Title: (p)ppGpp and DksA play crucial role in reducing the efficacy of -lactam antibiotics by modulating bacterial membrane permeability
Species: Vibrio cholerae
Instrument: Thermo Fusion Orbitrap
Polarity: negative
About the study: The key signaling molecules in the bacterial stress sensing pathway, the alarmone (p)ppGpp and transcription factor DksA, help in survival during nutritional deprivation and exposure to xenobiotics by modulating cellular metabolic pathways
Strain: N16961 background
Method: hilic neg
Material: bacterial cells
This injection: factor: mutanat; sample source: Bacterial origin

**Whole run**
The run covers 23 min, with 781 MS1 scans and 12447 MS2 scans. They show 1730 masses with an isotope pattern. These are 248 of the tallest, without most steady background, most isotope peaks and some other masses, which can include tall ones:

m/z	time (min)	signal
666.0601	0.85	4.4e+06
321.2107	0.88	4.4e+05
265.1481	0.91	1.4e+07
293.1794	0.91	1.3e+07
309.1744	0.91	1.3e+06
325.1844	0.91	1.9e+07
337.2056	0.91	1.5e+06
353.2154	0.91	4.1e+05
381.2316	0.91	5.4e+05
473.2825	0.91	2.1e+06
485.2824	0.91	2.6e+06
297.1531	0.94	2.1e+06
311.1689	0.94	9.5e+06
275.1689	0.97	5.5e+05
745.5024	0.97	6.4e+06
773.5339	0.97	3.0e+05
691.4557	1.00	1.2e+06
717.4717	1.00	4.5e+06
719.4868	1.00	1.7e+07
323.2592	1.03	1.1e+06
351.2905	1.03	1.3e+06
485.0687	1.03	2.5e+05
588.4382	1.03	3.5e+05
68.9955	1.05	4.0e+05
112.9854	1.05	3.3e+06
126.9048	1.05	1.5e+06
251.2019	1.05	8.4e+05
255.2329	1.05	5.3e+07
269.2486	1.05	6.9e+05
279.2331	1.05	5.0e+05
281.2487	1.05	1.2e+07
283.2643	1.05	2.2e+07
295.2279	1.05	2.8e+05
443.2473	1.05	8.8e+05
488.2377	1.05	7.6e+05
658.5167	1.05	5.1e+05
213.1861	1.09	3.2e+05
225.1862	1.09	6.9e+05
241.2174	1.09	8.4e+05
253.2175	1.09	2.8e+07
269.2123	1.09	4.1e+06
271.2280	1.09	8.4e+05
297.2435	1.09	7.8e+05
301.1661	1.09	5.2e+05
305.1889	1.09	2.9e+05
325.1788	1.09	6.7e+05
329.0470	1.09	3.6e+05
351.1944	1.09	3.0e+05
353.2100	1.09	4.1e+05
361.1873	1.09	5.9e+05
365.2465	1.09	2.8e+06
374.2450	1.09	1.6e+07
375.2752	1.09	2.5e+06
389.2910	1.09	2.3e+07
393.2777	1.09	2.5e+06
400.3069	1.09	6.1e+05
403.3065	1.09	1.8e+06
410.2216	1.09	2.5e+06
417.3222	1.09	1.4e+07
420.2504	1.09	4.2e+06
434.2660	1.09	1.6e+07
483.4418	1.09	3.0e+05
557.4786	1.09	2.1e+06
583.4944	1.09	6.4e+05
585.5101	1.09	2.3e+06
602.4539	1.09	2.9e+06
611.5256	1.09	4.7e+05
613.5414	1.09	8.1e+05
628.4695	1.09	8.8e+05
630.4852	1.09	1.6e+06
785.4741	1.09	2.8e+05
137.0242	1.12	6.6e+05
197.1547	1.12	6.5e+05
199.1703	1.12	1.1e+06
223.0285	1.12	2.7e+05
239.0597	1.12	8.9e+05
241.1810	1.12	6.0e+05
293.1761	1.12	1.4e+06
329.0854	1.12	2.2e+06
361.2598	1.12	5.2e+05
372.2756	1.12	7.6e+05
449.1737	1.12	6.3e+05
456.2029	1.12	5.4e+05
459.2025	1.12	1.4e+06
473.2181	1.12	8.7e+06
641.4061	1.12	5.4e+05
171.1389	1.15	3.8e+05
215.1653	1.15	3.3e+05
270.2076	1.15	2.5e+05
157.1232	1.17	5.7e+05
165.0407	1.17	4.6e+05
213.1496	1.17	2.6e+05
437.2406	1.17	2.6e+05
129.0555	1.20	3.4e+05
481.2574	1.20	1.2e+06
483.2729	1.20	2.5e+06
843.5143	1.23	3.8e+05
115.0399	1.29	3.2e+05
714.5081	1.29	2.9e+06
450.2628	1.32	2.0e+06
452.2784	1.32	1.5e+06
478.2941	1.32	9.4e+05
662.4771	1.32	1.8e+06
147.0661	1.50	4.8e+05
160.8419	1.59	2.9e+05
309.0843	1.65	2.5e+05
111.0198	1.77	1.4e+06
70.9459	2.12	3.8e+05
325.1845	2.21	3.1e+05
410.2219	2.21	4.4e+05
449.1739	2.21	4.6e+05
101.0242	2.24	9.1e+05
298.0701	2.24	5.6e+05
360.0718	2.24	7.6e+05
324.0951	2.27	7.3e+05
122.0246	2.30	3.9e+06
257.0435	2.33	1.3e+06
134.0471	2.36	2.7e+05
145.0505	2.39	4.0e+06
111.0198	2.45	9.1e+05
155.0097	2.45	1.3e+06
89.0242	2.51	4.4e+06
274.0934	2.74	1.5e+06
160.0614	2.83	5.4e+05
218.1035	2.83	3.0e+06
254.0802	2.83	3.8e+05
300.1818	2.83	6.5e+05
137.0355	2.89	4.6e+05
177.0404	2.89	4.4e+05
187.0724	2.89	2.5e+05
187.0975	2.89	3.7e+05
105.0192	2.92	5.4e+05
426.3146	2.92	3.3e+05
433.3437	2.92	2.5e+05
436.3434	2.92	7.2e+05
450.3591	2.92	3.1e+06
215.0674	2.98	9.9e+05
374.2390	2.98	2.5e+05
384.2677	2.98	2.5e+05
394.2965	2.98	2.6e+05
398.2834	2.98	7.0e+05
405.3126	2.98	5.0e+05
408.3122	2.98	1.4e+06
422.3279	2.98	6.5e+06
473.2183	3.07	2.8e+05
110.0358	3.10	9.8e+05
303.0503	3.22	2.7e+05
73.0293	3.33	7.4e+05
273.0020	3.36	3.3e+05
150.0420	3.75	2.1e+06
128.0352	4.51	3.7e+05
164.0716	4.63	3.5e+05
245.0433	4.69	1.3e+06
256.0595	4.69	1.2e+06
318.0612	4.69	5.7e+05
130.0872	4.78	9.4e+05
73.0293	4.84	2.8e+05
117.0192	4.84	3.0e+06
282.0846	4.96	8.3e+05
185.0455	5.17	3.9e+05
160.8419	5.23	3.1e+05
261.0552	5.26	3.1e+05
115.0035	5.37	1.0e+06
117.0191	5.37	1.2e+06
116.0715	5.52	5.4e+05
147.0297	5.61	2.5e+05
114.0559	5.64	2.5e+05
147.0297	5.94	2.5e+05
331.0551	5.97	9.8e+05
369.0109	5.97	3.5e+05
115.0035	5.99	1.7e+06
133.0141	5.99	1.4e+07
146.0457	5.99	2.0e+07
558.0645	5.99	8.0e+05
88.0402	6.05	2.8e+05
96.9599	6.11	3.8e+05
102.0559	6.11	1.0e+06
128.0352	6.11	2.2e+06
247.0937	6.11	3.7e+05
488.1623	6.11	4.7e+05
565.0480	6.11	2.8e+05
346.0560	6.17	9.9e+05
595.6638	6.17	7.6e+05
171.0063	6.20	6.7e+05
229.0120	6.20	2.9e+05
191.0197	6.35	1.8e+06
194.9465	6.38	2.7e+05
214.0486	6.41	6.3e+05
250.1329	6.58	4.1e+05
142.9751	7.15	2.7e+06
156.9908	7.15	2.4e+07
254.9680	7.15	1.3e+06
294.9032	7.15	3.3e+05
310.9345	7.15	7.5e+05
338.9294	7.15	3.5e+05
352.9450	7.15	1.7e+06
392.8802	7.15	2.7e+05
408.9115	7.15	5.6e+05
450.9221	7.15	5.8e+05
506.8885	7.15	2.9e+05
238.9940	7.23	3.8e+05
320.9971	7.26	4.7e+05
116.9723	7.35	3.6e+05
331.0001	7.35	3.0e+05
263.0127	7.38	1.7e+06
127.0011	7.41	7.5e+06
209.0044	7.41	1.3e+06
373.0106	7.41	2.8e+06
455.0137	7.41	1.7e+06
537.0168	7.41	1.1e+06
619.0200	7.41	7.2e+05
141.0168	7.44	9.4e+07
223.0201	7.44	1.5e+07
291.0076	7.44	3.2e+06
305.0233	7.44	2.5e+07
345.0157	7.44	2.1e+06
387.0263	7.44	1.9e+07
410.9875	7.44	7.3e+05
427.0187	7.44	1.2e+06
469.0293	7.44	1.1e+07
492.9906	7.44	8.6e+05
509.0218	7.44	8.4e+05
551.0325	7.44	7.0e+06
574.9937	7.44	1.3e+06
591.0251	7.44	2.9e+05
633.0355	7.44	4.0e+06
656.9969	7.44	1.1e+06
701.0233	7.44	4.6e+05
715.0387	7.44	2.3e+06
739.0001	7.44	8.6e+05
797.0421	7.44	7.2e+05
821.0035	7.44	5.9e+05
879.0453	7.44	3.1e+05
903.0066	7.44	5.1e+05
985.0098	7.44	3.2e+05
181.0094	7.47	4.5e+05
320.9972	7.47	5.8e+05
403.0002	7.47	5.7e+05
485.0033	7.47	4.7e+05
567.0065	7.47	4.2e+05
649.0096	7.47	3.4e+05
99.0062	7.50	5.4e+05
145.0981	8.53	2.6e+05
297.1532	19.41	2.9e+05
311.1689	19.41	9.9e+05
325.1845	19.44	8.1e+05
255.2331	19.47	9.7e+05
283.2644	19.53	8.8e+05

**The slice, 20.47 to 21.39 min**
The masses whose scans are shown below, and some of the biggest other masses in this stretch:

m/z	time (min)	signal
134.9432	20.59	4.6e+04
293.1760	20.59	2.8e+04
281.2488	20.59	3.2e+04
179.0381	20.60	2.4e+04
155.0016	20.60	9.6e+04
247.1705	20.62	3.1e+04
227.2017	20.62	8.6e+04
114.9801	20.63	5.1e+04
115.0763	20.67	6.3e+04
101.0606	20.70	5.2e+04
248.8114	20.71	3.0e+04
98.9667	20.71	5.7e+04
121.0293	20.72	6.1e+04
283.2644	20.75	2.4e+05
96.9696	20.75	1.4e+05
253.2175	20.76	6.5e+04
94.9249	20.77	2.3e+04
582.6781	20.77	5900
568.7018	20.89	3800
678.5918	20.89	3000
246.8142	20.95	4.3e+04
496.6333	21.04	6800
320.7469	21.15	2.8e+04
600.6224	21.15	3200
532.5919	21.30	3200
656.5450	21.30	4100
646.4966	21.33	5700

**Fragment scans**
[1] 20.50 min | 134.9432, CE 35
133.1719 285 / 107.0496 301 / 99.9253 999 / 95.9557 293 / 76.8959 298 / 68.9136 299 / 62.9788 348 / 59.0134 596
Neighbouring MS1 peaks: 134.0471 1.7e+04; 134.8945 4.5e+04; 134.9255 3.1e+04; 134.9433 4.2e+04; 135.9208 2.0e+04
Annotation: Reads as inorganic or metal-containing ion. The spectrum may be mixed.

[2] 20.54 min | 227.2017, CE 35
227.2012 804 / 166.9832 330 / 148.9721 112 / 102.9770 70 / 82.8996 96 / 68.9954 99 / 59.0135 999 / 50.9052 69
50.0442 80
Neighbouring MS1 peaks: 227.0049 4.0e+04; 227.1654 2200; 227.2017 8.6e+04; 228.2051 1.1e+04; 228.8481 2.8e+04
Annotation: Composition C14H27O2-; not identified further. A better scan would help confirm this.
Chance of each structure for C14H28O2 [M-H]-: 22% Dodecyl acetate, CCCCCCCCCCCCOC(C)=O | 78% not listed
Assigned peaks: 227.2012 precursor | 59.0135 C2H3O2- loss of C12H24

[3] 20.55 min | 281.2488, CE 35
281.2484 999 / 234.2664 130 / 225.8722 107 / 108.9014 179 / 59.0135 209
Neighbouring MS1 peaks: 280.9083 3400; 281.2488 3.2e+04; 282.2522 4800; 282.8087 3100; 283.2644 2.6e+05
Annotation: Tentative composition C18H33O2-.

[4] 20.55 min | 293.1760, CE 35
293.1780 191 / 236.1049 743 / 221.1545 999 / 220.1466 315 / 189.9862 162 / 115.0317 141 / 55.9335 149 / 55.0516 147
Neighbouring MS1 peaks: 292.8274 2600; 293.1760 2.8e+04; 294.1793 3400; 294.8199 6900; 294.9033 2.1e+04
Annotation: Composition C17H25O4-; not identified further.
Assigned peaks: 293.1780 precursor | 236.1049 C13H16O4-• | 221.1545 C14H21O2- loss of C3H4O2 | 220.1466 C14H20O2-•

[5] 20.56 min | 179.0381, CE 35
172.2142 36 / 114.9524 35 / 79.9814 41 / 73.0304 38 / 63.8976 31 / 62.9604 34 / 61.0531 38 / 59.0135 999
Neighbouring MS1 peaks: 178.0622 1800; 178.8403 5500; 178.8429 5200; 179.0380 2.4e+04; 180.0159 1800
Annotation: Ion C6H11O4S-, likely [M-H]- of C6H12O4S; structure open. A better scan would help confirm this.
Assigned peaks: 59.0135 C2H3O2- loss of C4H8O2S

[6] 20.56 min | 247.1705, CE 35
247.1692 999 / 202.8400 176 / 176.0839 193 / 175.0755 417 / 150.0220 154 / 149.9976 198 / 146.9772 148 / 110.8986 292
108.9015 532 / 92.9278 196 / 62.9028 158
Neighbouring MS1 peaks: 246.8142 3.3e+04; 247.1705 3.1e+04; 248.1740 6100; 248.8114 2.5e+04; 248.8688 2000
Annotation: Tentative composition C16H23O2-. A better scan would help confirm this. Much of the strong signal is not assigned to this ion. The spectrum may be mixed.

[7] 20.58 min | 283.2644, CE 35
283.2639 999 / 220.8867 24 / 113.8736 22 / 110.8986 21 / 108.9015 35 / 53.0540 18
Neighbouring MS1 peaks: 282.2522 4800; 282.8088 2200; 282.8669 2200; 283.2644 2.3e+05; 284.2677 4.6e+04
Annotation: Tentative composition C18H35O2-. A better scan would help confirm this.

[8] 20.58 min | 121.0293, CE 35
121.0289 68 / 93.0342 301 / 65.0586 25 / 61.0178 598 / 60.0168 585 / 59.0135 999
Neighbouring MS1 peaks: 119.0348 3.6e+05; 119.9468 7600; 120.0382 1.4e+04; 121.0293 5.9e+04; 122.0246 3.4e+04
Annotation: Ion C7H5O2-, likely [M-H]- of C7H6O2; structure open.

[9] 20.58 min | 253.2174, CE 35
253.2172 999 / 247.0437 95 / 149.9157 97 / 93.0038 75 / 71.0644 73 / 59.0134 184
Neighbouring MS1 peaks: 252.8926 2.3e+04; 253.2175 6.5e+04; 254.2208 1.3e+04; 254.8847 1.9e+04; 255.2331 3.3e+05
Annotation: Composition C16H29O2-; not identified further. A better scan would help confirm this.

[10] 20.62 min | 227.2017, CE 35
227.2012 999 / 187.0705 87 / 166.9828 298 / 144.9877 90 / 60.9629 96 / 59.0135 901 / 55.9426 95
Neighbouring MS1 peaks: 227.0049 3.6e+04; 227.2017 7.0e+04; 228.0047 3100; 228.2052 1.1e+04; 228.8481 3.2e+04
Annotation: Ion C14H27O2-, likely [M-H]- of C14H28O2; structure open.
Chance of each structure for C14H28O2 [M-H]-: 13% Dodecyl acetate, CCCCCCCCCCCCOC(C)=O | 87% not listed
Assigned peaks: 227.2012 precursor | 59.0135 C2H3O2- loss of C12H24

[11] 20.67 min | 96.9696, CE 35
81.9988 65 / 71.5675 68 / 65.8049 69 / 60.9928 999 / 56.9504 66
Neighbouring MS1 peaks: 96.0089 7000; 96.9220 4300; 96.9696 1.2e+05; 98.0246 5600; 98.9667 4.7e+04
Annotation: Ion CH2ClO3-, likely [M-H]- of CH3ClO3; structure open. A better scan would help confirm this.
Chance of each structure: 28% chloromethanetriol, OC(O)(O)Cl as [M-H]- | 11% Carbonic acid, O=C(O)O as [M+Cl]- | 61% not listed
Assigned peaks: 60.9928 CHO3- loss of HCl

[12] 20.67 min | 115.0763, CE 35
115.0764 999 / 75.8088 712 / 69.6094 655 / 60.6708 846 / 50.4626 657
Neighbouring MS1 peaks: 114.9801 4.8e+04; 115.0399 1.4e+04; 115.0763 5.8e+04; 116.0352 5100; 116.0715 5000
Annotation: Composition C6H11O2-; not identified further. A better scan would help confirm this. Much of the strong signal is not assigned to this ion. The spectrum may be mixed.

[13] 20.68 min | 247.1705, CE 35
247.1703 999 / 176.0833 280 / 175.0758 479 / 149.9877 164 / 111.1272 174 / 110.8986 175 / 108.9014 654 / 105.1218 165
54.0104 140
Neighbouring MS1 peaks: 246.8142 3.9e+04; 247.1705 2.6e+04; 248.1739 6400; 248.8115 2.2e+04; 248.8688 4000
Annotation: Tentative composition C16H23O2-. The spectrum may be mixed.

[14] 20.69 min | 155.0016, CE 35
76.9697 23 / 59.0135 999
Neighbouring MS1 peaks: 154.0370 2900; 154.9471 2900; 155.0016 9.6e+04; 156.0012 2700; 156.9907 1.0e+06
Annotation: Tentative composition C3H7O5S-. The call may need more than this one scan.
Chance of each structure for C3H8O5S [M-H]-: 45% LLQ, O=S(=O)(O)CC(O)CO | 3% 2,2-dihydroxypropane-1-sulfonic acid, CC(O)(O)CS(=O)(=O)O | 52% not listed
Assigned peaks: 59.0135 C2H3O2- loss of CH4O3S

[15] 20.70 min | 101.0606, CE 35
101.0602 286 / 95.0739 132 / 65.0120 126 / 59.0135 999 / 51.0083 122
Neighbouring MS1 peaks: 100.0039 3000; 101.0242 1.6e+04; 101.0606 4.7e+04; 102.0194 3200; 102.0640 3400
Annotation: Composition C5H9O2-; not identified further.
Chance of each structure for C5H10O2 [M-H]-: 19% Propyl acetate, CCCOC(C)=O | 16% isovalerate, CC(C)CC(=O)O | 12% Isopropyl acetate, CC(=O)OC(C)C | 4% pent-4-ene-2,2-diol, C=CCC(C)(O)O | 49% not listed
Assigned peaks: 101.0602 precursor | 59.0135 C2H3O2- loss of C3H6

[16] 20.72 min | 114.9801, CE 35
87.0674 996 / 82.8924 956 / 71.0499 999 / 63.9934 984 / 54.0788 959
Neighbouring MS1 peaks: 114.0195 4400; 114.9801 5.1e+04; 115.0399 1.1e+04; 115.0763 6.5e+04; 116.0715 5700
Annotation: Tentative composition CH4ClO4-. This ion alone may not settle the call. Much of the strong signal is not assigned to this ion. The spectrum may be mixed.

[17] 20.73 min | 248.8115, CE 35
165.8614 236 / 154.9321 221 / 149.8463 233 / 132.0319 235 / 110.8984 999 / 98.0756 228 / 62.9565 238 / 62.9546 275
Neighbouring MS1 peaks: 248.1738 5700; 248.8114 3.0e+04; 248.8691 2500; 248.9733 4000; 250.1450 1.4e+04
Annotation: Reads as inorganic or metal-containing ion.

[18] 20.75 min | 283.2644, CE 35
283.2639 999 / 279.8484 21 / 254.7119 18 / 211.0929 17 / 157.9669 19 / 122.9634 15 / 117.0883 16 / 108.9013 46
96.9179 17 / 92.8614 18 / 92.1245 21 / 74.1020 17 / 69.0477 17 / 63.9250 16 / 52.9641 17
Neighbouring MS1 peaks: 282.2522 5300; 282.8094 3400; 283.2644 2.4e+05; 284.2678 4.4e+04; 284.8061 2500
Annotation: Tentative composition C18H35O2-.

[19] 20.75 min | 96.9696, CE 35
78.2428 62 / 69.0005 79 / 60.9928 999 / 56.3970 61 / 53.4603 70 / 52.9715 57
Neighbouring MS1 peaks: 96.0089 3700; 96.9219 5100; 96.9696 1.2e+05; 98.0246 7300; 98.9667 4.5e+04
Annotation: Tentative composition CH2ClO3-. A better scan would help confirm this.
Chance of each structure: 20% Carbonic acid, O=C(O)O as [M+Cl]- | 9% chloromethanetriol, OC(O)(O)Cl as [M-H]- | 71% not listed
Assigned peaks: 60.9928 CHO3- loss of HCl

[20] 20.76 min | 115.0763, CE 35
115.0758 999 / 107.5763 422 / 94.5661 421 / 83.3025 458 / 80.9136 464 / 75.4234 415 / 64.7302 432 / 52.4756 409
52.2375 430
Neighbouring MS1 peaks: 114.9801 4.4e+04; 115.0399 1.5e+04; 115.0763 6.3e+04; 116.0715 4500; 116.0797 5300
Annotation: Composition C6H11O2-; not identified further. A better scan would help confirm this. Much of the strong signal is not assigned to this ion.

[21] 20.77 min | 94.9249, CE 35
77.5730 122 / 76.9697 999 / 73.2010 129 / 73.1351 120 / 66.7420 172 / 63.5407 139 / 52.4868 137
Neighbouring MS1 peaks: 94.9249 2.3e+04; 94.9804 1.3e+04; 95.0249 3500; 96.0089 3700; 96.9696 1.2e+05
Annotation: Reads as inorganic or metal-containing ion. A better scan would help confirm this.

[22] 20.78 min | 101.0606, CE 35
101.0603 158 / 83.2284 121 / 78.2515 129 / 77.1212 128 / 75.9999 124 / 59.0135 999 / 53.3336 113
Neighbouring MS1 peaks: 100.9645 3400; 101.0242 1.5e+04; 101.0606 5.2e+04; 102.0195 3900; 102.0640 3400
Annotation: Ion C5H9O2-, likely [M-H]- of C5H10O2; structure open.
Assigned peaks: 101.0603 precursor | 59.0135 C2H3O2- loss of C3H6

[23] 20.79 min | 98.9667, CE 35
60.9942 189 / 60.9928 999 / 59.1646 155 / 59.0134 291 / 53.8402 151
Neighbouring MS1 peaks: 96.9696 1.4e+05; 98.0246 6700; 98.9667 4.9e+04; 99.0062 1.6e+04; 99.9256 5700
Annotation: Tentative composition CH2ClO3-. What was isolated is the M+2 isotope of that ion.

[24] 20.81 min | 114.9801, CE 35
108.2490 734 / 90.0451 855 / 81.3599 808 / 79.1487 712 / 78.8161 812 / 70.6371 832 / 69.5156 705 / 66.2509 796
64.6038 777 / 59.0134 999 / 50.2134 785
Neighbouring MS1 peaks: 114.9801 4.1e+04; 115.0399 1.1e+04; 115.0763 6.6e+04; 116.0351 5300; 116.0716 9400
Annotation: Tentative composition CH4ClO4-. This ion alone may not settle the call. Much of the strong signal is not assigned to this ion. The spectrum may be mixed.

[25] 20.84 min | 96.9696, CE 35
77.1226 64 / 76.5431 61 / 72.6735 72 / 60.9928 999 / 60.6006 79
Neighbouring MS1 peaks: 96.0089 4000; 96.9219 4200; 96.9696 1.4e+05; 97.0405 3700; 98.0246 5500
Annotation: Tentative composition CH2ClO3-. A better scan would help confirm this.
Chance of each structure: 20% Carbonic acid, O=C(O)O as [M+Cl]- | 9% chloromethanetriol, OC(O)(O)Cl as [M-H]- | 71% not listed
Assigned peaks: 60.9928 CHO3- loss of HCl

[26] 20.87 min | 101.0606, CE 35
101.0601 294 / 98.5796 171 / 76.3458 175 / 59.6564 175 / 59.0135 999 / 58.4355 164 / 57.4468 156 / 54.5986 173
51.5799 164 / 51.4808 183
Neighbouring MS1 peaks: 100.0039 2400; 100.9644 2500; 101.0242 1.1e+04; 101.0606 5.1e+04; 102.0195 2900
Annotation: Composition C5H9O2-; not identified further. A better scan would help confirm this. Much of the strong signal is not assigned to this ion.

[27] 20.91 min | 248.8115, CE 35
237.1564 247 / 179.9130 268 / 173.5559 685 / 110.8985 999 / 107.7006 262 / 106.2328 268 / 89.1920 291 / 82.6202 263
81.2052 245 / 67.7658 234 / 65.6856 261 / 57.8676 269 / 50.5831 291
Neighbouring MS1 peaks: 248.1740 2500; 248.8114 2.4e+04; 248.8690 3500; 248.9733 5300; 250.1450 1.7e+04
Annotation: Reads as inorganic or metal-containing ion. A better scan would help confirm this.

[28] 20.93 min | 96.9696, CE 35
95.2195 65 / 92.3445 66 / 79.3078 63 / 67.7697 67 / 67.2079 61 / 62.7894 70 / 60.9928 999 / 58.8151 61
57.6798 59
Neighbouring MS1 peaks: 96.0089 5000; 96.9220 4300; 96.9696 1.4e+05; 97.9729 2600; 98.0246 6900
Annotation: Tentative composition CH2ClO3-. A better scan would help confirm this.
Chance of each structure: 20% Carbonic acid, O=C(O)O as [M+Cl]- | 9% chloromethanetriol, OC(O)(O)Cl as [M-H]- | 71% not listed
Assigned peaks: 60.9928 CHO3- loss of HCl

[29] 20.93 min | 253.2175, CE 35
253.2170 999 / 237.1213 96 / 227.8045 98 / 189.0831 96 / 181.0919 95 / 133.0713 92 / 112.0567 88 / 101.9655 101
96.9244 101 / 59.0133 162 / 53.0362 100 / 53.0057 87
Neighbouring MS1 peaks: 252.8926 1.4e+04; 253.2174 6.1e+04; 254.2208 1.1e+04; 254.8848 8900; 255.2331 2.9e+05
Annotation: Tentative composition C16H29O2-.

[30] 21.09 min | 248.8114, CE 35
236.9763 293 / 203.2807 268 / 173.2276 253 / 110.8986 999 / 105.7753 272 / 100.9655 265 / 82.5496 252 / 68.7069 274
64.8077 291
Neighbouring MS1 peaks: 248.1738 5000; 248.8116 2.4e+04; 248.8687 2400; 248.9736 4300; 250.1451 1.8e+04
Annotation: Reads as inorganic or metal-containing ion. A better scan would help confirm this.

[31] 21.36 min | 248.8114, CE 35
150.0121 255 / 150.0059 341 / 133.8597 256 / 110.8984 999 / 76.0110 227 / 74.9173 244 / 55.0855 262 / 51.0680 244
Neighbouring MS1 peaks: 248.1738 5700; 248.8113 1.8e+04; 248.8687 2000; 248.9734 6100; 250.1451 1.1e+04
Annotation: Reads as inorganic or metal-containing ion. A better scan would help confirm this.

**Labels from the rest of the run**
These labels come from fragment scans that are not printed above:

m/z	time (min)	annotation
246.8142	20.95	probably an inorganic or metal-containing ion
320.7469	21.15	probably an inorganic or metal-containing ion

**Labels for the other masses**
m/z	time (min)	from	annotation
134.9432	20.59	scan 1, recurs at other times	probably an inorganic or metal-containing ion (perhaps background, or a peak's tail)
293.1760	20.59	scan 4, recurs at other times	C17H25O4- (perhaps background, or a peak's tail)
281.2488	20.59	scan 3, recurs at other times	tentatively C18H33O2- (perhaps background, or a peak's tail)
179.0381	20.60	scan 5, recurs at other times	probably C6H12O4S [M-H]- (perhaps background, or a peak's tail)
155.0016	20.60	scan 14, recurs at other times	tentatively C3H7O5S- (perhaps background, or a peak's tail)
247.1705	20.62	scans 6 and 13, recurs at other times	tentatively C16H23O2- (the spectrum may be mixed) (perhaps background, or a peak's tail)
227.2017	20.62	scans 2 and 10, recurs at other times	probably C14H28O2 [M-H]- (perhaps background, or a peak's tail)
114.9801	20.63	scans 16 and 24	tentatively CH4ClO4- (the spectrum may be mixed)
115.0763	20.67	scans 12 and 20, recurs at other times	probably C6H11O2- (the spectrum may be mixed) (perhaps background, or a peak's tail)
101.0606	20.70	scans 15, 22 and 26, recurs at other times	probably C5H10O2 [M-H]- (perhaps background, or a peak's tail)
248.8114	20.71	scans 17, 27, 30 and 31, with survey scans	probably an isotope peak of 246.8142
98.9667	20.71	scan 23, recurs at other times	perhaps an isotope peak of CH2ClO3- (perhaps background, or a peak's tail)
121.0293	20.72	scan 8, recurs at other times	probably C7H6O2 [M-H]- (perhaps background, or a peak's tail)
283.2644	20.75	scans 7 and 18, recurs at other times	tentatively C18H35O2- (perhaps background, or a peak's tail)
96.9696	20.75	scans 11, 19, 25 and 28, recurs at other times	probably CH3ClO3 [M-H]- (perhaps background, or a peak's tail)
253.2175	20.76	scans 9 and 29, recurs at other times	probably C16H29O2- (perhaps background, or a peak's tail)
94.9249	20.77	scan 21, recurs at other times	probably an inorganic or metal-containing ion (perhaps background, or a peak's tail)
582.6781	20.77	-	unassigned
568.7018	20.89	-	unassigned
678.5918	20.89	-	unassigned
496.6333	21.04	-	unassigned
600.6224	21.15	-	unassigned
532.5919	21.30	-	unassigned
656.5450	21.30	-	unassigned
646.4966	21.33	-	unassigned